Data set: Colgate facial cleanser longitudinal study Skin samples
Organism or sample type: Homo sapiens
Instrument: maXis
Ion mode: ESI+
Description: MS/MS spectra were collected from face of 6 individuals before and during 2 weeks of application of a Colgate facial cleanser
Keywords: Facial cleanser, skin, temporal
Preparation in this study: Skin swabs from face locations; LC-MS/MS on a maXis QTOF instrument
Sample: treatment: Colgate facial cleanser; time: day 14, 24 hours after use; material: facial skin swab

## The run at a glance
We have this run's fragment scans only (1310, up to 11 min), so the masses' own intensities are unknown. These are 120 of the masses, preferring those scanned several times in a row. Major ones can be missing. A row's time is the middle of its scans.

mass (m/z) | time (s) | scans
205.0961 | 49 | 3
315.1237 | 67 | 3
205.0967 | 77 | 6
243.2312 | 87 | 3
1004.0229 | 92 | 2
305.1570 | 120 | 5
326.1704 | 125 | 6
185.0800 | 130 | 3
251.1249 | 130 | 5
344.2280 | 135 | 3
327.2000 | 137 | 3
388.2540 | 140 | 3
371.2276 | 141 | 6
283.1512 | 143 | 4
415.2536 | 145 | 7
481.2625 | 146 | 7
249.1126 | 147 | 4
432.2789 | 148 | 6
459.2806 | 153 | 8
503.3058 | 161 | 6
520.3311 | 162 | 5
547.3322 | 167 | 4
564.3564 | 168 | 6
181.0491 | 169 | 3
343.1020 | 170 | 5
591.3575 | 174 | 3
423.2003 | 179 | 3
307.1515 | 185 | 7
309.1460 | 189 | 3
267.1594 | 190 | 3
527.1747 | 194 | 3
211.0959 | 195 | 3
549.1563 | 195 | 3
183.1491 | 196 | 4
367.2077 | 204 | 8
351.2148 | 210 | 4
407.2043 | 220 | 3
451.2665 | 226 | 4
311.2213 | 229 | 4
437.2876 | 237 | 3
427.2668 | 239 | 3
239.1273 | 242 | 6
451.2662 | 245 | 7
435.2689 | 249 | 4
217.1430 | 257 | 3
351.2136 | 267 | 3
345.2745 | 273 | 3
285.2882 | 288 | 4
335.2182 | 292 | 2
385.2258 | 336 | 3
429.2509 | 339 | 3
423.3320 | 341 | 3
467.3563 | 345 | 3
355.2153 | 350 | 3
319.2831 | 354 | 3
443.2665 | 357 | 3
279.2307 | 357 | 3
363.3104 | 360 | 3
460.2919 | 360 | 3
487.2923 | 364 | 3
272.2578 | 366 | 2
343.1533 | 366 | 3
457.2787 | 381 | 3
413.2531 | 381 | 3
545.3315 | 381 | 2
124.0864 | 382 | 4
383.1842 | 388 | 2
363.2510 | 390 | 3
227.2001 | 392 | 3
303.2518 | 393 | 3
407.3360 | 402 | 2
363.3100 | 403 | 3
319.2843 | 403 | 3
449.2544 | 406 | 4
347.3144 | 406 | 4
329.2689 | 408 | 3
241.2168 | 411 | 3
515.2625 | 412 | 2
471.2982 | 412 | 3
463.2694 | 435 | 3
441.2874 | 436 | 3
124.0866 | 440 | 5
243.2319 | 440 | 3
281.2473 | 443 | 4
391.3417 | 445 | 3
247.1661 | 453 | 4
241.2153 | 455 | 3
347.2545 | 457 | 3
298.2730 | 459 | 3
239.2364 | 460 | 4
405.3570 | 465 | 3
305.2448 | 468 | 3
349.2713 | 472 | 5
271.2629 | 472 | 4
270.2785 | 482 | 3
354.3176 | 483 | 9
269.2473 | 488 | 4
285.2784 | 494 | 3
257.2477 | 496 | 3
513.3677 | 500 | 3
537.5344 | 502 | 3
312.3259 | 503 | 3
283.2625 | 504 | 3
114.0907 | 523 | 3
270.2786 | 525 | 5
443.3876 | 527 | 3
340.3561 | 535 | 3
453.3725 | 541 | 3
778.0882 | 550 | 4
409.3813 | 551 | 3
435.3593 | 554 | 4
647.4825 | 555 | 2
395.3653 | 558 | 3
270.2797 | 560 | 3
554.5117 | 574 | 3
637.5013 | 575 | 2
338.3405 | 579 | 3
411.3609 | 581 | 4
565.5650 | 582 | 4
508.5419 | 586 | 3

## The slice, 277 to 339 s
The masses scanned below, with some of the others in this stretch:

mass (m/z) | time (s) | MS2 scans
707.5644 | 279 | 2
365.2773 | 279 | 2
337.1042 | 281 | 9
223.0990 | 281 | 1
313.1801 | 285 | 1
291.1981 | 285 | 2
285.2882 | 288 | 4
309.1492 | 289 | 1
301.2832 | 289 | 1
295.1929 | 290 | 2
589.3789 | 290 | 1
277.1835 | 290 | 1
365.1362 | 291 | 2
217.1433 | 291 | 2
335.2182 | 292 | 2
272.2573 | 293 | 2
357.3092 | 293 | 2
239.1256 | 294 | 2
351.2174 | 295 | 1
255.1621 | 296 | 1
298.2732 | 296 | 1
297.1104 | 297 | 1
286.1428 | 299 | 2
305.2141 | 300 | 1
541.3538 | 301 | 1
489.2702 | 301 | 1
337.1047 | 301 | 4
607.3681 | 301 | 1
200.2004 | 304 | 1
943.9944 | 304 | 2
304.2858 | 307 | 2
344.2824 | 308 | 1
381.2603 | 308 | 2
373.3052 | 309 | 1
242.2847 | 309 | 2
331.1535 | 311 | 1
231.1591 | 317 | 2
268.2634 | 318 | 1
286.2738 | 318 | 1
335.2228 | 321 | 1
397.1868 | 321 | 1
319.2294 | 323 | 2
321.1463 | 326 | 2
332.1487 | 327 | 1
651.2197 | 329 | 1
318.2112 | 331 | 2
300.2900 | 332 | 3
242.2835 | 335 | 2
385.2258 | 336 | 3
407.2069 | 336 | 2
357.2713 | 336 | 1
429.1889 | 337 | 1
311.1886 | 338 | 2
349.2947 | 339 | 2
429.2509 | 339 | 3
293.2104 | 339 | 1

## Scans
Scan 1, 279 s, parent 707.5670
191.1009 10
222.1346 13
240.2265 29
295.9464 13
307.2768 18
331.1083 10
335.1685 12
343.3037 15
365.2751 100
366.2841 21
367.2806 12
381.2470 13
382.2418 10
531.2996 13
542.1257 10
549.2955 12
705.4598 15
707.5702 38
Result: Ion formula C38H76N4NaO6+; adduct and structure open. This scan alone may not settle the call.
Peak assignments:
  707.5702: C38H76N4NaO6+ (precursor)
  366.2841: C18H40NO6+
  343.3037: C18H39N4O2+
  222.1346: C9H20NO5+
  191.1009: C7H15N2O4+

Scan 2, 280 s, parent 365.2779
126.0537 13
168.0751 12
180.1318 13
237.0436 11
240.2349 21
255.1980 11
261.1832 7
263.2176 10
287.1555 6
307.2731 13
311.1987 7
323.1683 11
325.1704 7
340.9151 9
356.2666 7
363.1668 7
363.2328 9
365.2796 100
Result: Ion formula C19H38N2NaO3+; adduct and structure open.

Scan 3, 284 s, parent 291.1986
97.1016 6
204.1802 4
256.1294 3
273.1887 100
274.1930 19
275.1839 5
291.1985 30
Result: C15H31O3S+; most likely C15H30O3S as [M+H]+. No structure assigned.
Peak assignments:
  291.1985: C15H31O3S+ (precursor)
  273.1887: C15H29O2S+
  97.1016: C7H13+

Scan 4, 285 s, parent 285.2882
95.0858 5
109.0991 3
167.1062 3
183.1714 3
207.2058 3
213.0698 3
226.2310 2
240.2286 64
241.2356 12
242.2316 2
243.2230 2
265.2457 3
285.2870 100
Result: Ion formula C17H37N2O+; adduct and structure open. This scan alone may not settle the call.

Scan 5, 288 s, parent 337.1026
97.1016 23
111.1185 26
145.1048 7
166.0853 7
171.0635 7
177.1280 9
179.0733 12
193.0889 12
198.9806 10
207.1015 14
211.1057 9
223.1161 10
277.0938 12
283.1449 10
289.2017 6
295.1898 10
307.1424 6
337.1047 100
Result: Tentative composition C18H18NaO5+. This ion alone may not settle the call.

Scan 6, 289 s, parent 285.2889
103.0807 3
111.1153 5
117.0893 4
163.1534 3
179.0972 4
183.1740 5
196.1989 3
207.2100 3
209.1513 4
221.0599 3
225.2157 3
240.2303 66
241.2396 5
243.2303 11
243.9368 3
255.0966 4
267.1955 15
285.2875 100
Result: Tentative composition C17H37N2O+.
Chance of each structure for C17H36N2O [M+H]+:
  0.12 N-[3-(Dimethylamino)propyl]dodecanamide, CCCCCCCCCCCC(=O)NCCCN(C)C
  0.06 N-[2-(dimethylamino)ethyl]tridecanamide, CCCCCCCCCCCCC(=O)NCCN(C)C
  0.82 other
Peak assignments:
  285.2875: C17H37N2O+ (precursor)
  240.2303: C15H30NO+
  207.2100: C15H27+
  183.1740: C12H23O+
  111.1153: C8H15+

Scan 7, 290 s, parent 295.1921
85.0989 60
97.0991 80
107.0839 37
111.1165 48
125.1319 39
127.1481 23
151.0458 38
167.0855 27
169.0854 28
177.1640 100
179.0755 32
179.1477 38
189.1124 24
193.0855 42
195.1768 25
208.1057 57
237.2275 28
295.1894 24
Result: Tentative composition C14H31O4S+. This scan alone may not settle the call. Much of the strong signal is not assigned to this ion.

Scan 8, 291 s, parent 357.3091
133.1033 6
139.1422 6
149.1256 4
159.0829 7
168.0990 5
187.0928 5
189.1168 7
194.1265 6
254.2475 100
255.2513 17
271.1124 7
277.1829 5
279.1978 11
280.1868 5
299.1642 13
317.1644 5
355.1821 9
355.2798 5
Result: C20H41N2O3+; most likely C20H40N2O3 as [M+H]+. No structure assigned. This scan alone may not settle the call.
Chance of each structure for C20H40N2O3 [M+H]+:
  0.16 carboxymethyl-dimethyl-[3-(tridecanoylamino)propyl]azanium, CCCCCCCCCCCCC(=O)NCCC[N+](C)(C)CC(=O)[O-]
  0.05 CCCCCCCCCCCCCC(=O)NCC[N+](C)(C)CC(=O)[O-] (in silico)
  0.79 other
Peak assignments:
  254.2475: C16H32NO+

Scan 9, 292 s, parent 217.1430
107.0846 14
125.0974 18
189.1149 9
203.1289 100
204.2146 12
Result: C11H21O4+; most likely C11H20O4 as [M+H]+. No structure assigned. This scan alone may not settle the call.
Chance of each structure for C11H20O4 [M+H]+:
  0.37 Dimethyl azelate, COC(=O)CCCCCCCC(=O)OC
  0.05 Undecanedioic acid, O=C(O)CCCCCCCCCC(=O)O
  0.04 10-Methoxy-10-oxodecanoic acid, COC(=O)CCCCCCCCC(=O)O
  0.54 other
Peak assignments:
  203.1289: C10H19O4+
  107.0846: C8H11+

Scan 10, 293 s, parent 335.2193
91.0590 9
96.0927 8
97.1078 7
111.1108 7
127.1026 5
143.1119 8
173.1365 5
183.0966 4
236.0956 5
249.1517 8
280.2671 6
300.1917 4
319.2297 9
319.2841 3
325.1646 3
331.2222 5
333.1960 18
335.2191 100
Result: Tentative composition C18H32NaO4+. This scan alone may not settle the call.

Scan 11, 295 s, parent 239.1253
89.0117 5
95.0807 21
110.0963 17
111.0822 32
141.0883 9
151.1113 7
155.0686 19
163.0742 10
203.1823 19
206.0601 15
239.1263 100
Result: Appears at about the same time as scan 9, and the two masses fit one molecule, C11H20O4, as [M+H]+ there and [M+Na]+ here. That would make the ion C11H20NaO4+.

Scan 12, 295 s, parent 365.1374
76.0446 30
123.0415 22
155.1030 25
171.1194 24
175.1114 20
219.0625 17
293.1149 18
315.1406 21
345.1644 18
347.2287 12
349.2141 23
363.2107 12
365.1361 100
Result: Tentative composition C20H22NaO5+. This ion alone may not settle the call.

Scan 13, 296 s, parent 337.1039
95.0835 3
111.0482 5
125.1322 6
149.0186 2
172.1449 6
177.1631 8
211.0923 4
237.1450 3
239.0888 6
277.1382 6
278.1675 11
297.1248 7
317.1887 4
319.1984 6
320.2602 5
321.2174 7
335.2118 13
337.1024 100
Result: Tentative composition C18H18NaO5+. This ion alone may not settle the call.

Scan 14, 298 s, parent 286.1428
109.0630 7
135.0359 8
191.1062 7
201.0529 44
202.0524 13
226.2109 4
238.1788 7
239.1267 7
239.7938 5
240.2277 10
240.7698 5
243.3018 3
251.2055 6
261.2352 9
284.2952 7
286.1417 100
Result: Tentative composition C17H20NO3+.

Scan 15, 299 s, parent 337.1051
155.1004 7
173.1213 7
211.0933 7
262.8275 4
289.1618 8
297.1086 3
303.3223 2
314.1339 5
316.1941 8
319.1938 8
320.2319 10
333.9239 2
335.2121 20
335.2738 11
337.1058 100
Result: Ion formula C18H18NaO5+; adduct and structure open. This ion alone may not settle the call.

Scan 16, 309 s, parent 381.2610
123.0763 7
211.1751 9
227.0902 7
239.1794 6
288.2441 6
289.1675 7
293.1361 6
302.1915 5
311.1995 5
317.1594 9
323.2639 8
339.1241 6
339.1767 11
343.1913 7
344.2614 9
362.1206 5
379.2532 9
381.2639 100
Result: Tentative composition C22H37O5+. This scan alone may not settle the call.

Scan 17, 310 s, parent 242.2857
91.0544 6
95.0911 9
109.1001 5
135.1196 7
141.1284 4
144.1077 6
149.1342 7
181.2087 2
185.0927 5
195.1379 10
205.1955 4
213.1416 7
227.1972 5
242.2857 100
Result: Tentative composition C16H36N+. This scan alone may not settle the call.

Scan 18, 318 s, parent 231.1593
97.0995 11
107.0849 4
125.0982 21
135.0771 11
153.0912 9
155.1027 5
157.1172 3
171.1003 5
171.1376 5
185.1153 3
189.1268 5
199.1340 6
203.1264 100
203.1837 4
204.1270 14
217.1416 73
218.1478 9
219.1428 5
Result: C12H23O4+; most likely C12H22O4 as [M+H]+. No structure assigned. This scan alone may not settle the call.
Chance of each structure for C12H22O4 [M+H]+:
  0.31 9-O-ethyl 1-O-methyl nonanedioate, CCOC(=O)CCCCCCCC(=O)OC
  0.12 10-ethoxy-10-oxodecanoic acid, CCOC(=O)CCCCCCCCC(=O)O
  0.03 ethyl 8-acetyloxyoctanoate, CCOC(=O)CCCCCCCOC(C)=O
  0.03 ethyl 5-acetyloxyoctanoate, CCCC(CCCC(=O)OCC)OC(C)=O
  0.51 other
Peak assignments:
  217.1416: C11H21O4+
  203.1264: C10H19O4+
  199.1340: C11H19O3+
  171.1376: C10H19O2+
  171.1003: C9H15O3+
  153.0912: C9H13O2+

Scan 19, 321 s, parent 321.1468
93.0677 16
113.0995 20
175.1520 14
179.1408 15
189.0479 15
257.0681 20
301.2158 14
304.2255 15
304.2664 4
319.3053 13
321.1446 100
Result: Tentative composition C19H22NaO3+. This ion alone may not settle the call.

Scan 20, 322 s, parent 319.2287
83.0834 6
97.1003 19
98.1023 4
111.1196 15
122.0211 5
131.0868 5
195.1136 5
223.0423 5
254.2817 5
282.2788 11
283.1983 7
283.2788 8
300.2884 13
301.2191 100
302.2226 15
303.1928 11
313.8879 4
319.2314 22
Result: Tentative composition C20H31O3+. This scan alone may not settle the call.

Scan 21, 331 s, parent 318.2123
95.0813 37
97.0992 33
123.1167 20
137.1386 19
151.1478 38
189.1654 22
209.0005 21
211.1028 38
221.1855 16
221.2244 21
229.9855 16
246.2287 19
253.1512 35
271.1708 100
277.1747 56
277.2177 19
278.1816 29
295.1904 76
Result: Low-mass fragments fit 151.1478 C11H19+. Formula: undetermined. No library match.

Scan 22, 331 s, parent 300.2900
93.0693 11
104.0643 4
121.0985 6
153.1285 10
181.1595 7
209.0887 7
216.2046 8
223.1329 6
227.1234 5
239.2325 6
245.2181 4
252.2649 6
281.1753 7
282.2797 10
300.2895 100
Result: C18H38NO2+; most likely C18H37NO2 as [M+H]+. No structure assigned.

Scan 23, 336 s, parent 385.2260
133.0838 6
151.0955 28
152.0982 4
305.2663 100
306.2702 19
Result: C17H37O7S+; most likely C17H36O7S as [M+H]+. No structure assigned. This scan alone may not settle the call.
Chance of each structure for C17H36O7S [M+H]+:
  0.47 2-[2-(2-undecoxyethoxy)ethoxy]ethyl hydrogen sulfate, CCCCCCCCCCCOCCOCCOCCOS(=O)(=O)O
  0.53 other
Peak assignments:
  305.2663: C17H37O4+
  151.0955: C6H15O4+

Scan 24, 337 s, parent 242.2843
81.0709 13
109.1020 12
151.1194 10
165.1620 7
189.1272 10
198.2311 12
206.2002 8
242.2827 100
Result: Tentative composition C16H36N+.

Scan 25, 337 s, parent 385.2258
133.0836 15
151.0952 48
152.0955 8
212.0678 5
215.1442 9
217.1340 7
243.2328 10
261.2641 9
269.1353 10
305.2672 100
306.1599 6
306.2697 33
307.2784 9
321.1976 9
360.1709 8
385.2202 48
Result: [M+H]+ of C17H36O7S; a weak lead is 2-[2-(2-undecoxyethoxy)ethoxy]ethyl hydrogen sulfate, CCCCCCCCCCCOCCOCCOCCOS(=O)(=O)O or something close to it. Likely class: Organic sulfuric acids and derivatives. This scan alone may not settle the call.
Peak assignments:
  305.2672: C17H37O4+
  243.2328: C15H31O2+
  151.0952: C6H15O4+

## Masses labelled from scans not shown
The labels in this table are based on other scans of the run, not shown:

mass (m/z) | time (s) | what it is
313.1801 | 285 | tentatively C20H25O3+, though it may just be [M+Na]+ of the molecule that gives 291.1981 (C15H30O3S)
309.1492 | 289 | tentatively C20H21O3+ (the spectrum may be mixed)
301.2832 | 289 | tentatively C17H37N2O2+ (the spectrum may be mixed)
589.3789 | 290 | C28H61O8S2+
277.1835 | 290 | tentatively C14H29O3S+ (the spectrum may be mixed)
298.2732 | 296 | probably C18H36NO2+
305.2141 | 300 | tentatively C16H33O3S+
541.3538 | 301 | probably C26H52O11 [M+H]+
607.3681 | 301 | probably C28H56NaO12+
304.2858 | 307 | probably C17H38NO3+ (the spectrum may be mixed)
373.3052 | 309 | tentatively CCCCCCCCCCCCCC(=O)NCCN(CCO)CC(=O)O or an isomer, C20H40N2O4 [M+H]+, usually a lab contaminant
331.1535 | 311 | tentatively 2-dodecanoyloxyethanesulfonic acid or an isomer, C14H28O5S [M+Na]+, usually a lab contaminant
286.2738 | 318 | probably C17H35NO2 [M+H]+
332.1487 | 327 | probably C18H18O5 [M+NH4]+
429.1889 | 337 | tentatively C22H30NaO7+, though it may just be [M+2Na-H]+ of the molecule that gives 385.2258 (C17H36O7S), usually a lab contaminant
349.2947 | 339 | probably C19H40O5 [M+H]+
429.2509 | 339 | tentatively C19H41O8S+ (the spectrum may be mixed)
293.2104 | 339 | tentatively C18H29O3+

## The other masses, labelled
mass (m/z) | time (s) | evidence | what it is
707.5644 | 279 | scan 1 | probably C38H76N4NaO6+
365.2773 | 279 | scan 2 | probably C19H38N2NaO3+
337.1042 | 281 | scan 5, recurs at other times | tentatively C18H18NaO5+ (perhaps background, or a peak's tail)
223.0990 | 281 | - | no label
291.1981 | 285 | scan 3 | probably C15H30O3S [M+H]+
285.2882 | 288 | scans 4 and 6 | probably C17H37N2O+
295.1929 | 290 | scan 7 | tentatively C14H31O4S+ (the spectrum may be mixed)
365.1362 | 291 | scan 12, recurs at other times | tentatively C20H22NaO5+ (perhaps background, or a peak's tail)
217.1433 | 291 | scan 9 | probably C11H20O4 [M+H]+
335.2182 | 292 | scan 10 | tentatively C18H32NaO4+
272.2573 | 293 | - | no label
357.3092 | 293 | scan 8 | probably C20H40N2O3 [M+H]+
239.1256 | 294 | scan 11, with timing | probably [M+Na]+ of the molecule that gives 217.1433 (C11H20O4)
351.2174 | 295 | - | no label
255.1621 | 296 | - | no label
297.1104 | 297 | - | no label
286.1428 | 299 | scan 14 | tentatively C17H20NO3+
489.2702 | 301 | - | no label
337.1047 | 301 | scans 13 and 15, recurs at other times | tentatively C18H18NaO5+ (perhaps background, or a peak's tail)
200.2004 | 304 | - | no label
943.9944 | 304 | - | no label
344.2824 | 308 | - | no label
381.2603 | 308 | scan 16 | tentatively C22H37O5+
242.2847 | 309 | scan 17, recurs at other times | tentatively C16H36N+ (perhaps background, or a peak's tail)
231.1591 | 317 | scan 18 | probably C12H22O4 [M+H]+
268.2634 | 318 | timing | probably [M+H-H2O]+ of the molecule that gives 286.2738 (C17H35NO2)
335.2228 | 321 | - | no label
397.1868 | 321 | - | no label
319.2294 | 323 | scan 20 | tentatively C20H31O3+
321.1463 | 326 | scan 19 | tentatively C19H22NaO3+
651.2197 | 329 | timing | probably [2M+Na]+ of the molecule that gives 332.1487 (C18H18O5)
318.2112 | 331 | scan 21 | no label
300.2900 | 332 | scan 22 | probably C18H37NO2 [M+H]+
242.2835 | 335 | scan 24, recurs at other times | tentatively C16H36N+ (perhaps background, or a peak's tail)
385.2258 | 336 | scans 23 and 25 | tentatively 2-[2-(2-undecoxyethoxy)ethoxy]ethyl hydrogen sulfate or an isomer, C17H36O7S [M+H]+, usually a lab contaminant
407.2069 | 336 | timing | probably [M+Na]+ of the molecule that gives 385.2258 (C17H36O7S), usually a lab contaminant
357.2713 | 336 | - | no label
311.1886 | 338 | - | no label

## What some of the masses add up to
- At 291 s, 2 masses probably come from one molecule, C11H20O4: 217.1433 [M+H]+ and 239.1256 [M+Na]+.
- At 318 s, 2 masses probably come from one molecule, C17H35NO2: 286.2738 [M+H]+ and 268.2634 [M+H-H2O]+.
- At 327 s, 2 masses probably come from one molecule, C18H18O5: 332.1487 [M+NH4]+ and 651.2197 [2M+Na]+.
- At 336 s, 2 masses probably come from one molecule, tentatively 2-[2-(2-undecoxyethoxy)ethoxy]ethyl hydrogen sulfate or an isomer (C17H36O7S), usually a lab contaminant: 385.2258 [M+H]+ and 407.2069 [M+Na]+.